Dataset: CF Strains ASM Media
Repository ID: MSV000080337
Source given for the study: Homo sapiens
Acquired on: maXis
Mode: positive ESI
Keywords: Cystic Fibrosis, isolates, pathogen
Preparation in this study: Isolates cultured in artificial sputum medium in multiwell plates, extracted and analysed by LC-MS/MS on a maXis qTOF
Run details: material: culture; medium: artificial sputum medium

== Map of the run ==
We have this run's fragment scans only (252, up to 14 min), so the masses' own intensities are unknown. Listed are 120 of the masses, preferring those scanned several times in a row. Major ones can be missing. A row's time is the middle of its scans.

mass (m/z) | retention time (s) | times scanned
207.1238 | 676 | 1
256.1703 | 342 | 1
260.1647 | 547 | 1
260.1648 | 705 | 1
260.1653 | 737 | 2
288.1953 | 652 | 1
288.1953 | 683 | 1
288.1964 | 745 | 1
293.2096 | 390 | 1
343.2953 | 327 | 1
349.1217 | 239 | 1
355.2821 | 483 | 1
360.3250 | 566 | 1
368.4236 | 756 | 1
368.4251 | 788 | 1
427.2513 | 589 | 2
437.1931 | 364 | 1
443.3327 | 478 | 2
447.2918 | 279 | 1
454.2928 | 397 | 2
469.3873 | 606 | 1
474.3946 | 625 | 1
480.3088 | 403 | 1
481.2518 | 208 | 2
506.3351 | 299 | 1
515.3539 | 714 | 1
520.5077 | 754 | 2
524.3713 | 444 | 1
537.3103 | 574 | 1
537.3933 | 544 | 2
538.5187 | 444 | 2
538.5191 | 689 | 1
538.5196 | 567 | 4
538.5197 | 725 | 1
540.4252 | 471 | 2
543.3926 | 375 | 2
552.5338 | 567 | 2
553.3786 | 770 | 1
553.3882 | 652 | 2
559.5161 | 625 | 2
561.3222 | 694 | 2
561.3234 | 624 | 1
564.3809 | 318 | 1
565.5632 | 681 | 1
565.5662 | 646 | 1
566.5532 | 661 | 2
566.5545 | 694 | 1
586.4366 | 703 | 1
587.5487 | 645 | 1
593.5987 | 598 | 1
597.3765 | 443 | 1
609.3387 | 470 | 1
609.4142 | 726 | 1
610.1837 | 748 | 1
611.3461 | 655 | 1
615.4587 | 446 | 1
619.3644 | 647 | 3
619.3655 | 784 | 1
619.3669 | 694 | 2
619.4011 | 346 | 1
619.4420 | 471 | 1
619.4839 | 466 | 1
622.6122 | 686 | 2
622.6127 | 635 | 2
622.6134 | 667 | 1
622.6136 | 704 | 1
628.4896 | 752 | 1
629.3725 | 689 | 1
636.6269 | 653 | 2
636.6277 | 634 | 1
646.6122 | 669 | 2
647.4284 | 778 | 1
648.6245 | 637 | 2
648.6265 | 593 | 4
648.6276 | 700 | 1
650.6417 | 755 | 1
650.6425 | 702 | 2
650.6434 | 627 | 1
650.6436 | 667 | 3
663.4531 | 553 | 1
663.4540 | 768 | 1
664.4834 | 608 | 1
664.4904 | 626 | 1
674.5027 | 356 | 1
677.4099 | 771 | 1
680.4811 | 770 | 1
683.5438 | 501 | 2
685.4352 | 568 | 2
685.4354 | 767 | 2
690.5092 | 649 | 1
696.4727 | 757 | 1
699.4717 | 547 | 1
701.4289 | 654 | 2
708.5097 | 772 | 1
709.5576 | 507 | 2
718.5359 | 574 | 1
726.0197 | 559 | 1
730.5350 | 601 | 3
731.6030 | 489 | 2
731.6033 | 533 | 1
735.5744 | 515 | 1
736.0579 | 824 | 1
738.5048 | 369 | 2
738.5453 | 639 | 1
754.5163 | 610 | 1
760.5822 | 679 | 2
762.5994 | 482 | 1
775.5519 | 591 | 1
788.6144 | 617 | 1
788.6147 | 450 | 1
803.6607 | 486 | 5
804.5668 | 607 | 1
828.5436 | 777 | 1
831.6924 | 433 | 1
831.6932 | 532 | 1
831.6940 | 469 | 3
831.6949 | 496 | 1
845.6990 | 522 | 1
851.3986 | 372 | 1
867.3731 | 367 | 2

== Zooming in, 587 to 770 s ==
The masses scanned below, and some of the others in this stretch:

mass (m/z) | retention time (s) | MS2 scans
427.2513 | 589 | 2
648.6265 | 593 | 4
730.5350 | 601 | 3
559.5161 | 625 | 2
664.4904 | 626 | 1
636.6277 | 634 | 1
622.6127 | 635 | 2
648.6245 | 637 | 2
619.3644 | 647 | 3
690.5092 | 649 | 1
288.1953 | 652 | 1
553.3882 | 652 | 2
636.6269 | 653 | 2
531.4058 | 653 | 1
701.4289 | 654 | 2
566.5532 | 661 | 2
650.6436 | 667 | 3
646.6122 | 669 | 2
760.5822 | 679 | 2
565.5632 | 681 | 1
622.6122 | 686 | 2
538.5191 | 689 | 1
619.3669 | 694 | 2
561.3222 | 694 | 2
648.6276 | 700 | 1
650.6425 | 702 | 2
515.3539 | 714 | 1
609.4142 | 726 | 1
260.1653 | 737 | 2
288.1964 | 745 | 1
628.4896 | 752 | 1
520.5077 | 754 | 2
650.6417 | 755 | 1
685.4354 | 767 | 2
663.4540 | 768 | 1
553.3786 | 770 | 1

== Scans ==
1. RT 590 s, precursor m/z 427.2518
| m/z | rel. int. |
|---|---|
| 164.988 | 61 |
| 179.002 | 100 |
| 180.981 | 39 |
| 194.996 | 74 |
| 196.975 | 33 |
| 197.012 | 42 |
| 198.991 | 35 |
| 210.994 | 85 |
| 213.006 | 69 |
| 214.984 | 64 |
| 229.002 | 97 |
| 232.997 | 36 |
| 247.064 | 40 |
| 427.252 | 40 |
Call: Unknown.

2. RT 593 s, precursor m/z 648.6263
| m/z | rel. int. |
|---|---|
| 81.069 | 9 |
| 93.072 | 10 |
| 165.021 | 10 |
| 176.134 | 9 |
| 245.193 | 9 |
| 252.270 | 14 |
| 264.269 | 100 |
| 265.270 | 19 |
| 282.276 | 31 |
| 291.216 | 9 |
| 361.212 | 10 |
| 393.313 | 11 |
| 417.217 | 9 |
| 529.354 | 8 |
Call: Likely the lipid Cer 42:2;O2 (C42H81NO3, [M+H]+). (p = 0.74).
Annotated peaks:
  264.269 C18H34N+
  252.270 C17H34N+

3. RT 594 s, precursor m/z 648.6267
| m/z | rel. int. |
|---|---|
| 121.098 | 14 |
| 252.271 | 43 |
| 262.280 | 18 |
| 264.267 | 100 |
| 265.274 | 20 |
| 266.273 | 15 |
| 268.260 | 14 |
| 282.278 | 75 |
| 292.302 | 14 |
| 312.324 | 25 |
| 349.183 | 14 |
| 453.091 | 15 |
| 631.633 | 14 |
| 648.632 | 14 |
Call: Cer 18:1;O2/24:1, C42H81NO3, [M+H]+; ceramide by its class-specific fragments. Double-bond positions are not determined.
Annotated peaks:
  648.632 C42H82NO3+ precursor
  312.324 C20H42NO+
  292.302 C20H38N+
  282.278 C18H36NO+
  264.267 C18H34N+

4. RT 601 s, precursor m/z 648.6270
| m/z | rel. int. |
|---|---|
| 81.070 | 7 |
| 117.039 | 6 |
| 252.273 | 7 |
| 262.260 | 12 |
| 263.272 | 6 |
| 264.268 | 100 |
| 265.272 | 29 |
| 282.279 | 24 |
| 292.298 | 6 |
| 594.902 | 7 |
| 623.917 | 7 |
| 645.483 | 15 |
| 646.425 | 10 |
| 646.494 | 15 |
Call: Lipid: Cer 18:1;O2/24:1 (C42H81NO3, [M+H]+).
Annotated peaks:
  292.298 C20H38N+
  282.279 C18H36NO+
  264.268 C18H34N+
  263.272 C19H35+
  81.070 C6H9+

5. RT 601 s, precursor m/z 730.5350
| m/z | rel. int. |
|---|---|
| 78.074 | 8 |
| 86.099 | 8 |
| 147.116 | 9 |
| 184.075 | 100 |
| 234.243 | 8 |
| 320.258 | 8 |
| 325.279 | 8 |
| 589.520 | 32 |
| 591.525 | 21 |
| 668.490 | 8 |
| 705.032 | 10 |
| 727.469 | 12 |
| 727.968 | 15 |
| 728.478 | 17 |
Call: Ion formula probably C40H77NO8P+. (p = 0.74). Likely class: Glycerophospholipids.
Annotated peaks:
  589.520 C38H69O4+
  320.258 C20H34NO2+
  147.116 C11H15+

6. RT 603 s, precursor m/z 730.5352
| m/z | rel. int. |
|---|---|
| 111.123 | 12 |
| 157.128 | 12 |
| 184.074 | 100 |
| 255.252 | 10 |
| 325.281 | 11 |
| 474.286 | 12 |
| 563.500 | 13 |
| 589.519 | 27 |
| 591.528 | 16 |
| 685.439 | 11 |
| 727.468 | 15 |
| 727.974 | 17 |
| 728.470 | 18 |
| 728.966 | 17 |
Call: Ion formula probably C40H77NO8P+. (p = 0.74).
Annotated peaks:
  589.519 C38H69O4+
  184.074 C5H15NO4P+

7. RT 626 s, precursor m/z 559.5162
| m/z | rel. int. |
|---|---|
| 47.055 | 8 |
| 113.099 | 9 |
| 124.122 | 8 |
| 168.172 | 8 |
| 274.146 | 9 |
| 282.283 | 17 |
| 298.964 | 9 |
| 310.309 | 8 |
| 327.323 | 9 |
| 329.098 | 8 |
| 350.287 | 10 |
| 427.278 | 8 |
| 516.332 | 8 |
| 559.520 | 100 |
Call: Ion formula probably C34H68N2NaO2+. Another ion of the same compound would help confirm this.

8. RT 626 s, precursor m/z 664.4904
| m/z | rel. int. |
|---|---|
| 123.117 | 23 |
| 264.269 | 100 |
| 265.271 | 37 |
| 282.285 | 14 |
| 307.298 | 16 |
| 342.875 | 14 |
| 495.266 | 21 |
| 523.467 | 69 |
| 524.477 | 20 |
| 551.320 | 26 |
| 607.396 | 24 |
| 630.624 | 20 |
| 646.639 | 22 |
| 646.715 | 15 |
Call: Level 3: PE 30:0 | C35H70NO8P | [M+H]+. Only the total of carbons and double bonds is known.
Annotated peaks:
  307.298 C21H39O+
  264.269 C18H34N+
  123.117 C9H15+

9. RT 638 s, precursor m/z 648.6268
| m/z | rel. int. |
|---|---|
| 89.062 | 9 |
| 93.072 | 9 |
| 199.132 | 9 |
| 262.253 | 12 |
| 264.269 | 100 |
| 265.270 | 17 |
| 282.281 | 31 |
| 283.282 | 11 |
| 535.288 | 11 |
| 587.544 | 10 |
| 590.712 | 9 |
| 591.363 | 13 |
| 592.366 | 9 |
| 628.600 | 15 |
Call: Fragments are those of a ceramide. Mass fits Cer 18:1;O2/24:1, C42H81NO3, as [M+H]+. Double-bond positions are not determined.
Annotated peaks:
  282.281 C18H36NO+
  264.269 C18H34N+
  262.253 C18H32N+
  199.132 C11H19O3+

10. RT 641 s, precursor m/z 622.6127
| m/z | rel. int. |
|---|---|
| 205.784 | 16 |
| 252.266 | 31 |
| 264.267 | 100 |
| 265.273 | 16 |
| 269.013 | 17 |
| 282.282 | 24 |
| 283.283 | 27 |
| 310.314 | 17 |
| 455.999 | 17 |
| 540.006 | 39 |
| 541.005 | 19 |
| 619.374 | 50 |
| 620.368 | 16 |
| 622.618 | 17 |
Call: Cer 18:1;O2/22:0, C40H79NO3, [M+H]+; ceramide by its class-specific fragments. Double-bond positions are not determined.
Annotated peaks:
  622.618 C40H80NO3+ precursor
  264.267 C18H34N+

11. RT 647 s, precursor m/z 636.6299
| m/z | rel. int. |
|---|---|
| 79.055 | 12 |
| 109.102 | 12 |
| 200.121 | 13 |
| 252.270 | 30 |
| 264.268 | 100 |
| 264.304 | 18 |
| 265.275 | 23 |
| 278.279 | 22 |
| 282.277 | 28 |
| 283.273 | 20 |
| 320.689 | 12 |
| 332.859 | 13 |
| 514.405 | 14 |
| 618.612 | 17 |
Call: Cer 18:1;O2/23:0, C41H81NO3, [M+H]+; ceramide by its class-specific fragments.
Annotated peaks:
  282.277 C18H36NO+
  264.268 C18H34N+
  252.270 C17H34N+
  109.102 C8H13+
  79.055 C6H7+

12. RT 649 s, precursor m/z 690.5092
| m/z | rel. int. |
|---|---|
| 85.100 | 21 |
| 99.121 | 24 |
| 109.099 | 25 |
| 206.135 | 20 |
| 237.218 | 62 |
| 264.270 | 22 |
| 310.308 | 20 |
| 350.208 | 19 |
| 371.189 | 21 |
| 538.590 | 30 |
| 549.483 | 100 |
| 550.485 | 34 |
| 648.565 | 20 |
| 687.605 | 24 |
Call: Lipid: PE 32:1 (C37H72NO8P, [M+H]+). Only the total of carbons and double bonds is known.
Annotated peaks:
  350.208 C16H33NO5P+
  310.308 C20H40NO+
  264.270 C18H34N+

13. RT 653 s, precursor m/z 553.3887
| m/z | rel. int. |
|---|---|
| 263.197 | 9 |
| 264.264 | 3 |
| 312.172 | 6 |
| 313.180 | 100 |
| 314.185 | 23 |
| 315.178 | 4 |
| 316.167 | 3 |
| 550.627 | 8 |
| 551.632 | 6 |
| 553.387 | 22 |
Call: Ion formula probably C30H58NaO5S+. (p = 0.71).
Annotated peaks:
  553.387 C30H58NaO5S+ precursor
  313.180 C15H30NaO3S+
  263.197 C15H28NaO2+
Ranked candidates for C30H58O5S [M+Na]+:
  Didodecyl 3,3'-sulphinylbispropionate, CCCCCCCCCCCCOC(=O)CC[S+]([O-])CCC(=O)OCCCCCCCCCCCC: 37%
  none of these: 63%

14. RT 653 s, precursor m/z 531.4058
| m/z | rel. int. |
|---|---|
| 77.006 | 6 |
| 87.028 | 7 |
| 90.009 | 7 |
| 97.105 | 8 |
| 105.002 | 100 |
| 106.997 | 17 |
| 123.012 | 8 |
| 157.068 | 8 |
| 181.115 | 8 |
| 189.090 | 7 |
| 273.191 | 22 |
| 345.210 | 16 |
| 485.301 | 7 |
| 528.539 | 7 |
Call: [M+H]+ of C30H58O5S; a weak lead is CCCCCCCCCCCCOC(=O)CCSCCC(=O)OCCCCCCC(O)CCCCC or something close to it. (p = 0.57).
Annotated peaks:
  345.210 C18H33O4S+
  273.191 C15H29O2S+
  189.090 C12H13O2+
  157.068 C8H13OS+
  123.012 C3H7O3S+
  106.997 C2H3O5+
  105.002 C3H5O2S+
  77.006 C2H5OS+

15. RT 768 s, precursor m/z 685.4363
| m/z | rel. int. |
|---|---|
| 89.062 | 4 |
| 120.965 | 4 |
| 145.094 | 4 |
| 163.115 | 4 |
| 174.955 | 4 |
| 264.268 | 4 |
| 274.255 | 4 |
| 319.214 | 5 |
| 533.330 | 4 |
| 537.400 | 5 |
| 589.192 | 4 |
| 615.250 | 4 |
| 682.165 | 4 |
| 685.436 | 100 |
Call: Ion formula C42H63NaO4P+; adduct and structure open. Another ion of the same compound would help confirm this.

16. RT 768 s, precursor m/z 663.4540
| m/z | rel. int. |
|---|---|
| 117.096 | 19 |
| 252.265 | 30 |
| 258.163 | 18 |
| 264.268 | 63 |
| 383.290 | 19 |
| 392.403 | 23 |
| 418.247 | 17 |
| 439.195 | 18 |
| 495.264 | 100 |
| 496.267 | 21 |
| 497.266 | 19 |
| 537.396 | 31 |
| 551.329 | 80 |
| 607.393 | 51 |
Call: [M+H]+ of C42H63O4P; a weak lead is Tris(2,4-di-tert-butylphenyl)phosphate, CC(C)(C)c1ccc(OP(=O)(Oc2ccc(C(C)(C)C)cc2C(C)(C)C)Oc2ccc(C(C)(C)C)cc2C(C)(C)C)c(C(C)(C)C)c1 or something close to it. Much of the strong signal is not assigned to this ion.

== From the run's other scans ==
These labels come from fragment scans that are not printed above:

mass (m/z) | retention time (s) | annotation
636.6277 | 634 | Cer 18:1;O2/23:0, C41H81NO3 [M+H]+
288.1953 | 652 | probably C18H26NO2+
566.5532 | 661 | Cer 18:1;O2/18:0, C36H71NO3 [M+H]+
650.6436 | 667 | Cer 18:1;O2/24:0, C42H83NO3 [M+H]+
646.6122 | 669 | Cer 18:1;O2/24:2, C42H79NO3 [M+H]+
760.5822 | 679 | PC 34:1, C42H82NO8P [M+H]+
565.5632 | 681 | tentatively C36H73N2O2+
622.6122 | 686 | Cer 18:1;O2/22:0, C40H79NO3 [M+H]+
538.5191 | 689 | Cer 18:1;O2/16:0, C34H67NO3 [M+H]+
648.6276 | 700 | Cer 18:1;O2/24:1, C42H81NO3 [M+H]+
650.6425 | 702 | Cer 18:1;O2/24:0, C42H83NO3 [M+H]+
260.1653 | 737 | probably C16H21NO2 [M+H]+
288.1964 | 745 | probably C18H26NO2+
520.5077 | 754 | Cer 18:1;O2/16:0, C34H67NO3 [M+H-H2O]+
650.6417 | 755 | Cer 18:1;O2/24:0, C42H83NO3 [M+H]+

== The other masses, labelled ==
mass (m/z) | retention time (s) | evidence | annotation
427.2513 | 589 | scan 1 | unknown
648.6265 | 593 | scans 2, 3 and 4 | likely Cer 42:2;O2, C42H81NO3 [M+H]+
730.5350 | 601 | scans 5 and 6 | tentatively C40H77NO8P+
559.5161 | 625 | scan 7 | tentatively C34H68N2NaO2+
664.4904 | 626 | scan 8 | PE 30:0, C35H70NO8P [M+H]+
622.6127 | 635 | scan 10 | Cer 18:1;O2/22:0, C40H79NO3 [M+H]+
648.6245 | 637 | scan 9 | Cer 18:1;O2/24:1, C42H81NO3 [M+H]+
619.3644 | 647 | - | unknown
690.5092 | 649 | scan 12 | PE 32:1, C37H72NO8P [M+H]+
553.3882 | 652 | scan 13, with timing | probably [M+Na]+ of the molecule that gives 531.4058 (tentatively CCCCCCCCCCCCOC(=O)CCSCCC(=O)OCCCCCCC(O)CCCCC or an isomer), usually a lab contaminant
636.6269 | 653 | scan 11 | Cer 18:1;O2/23:0, C41H81NO3 [M+H]+
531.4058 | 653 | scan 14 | tentatively CCCCCCCCCCCCOC(=O)CCSCCC(=O)OCCCCCCC(O)CCCCC or an isomer, C30H58O5S [M+H]+, usually a lab contaminant
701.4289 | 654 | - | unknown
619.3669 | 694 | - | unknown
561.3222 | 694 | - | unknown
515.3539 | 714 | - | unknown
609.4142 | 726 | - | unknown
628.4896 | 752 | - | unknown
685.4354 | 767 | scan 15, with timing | probably [M+Na]+ of the molecule that gives 663.4540 (tentatively Tris(2,4-di-tert-butylphenyl)phosphate or an isomer), usually a lab contaminant
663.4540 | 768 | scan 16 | tentatively Tris(2,4-di-tert-butylphenyl)phosphate or an isomer, C42H63O4P [M+H]+ (the spectrum may be mixed), usually a lab contaminant
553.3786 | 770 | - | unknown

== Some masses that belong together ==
- At 653 s, 2 masses probably come from one molecule, tentatively CCCCCCCCCCCCOC(=O)CCSCCC(=O)OCCCCCCC(O)CCCCC or an isomer (C30H58O5S), usually a lab contaminant: 531.4058 [M+H]+ and 553.3882 [M+Na]+.
- At 768 s, 2 masses probably come from one molecule, tentatively Tris(2,4-di-tert-butylphenyl)phosphate or an isomer (C42H63O4P), usually a lab contaminant: 663.4540 [M+H]+ and 685.4354 [M+Na]+.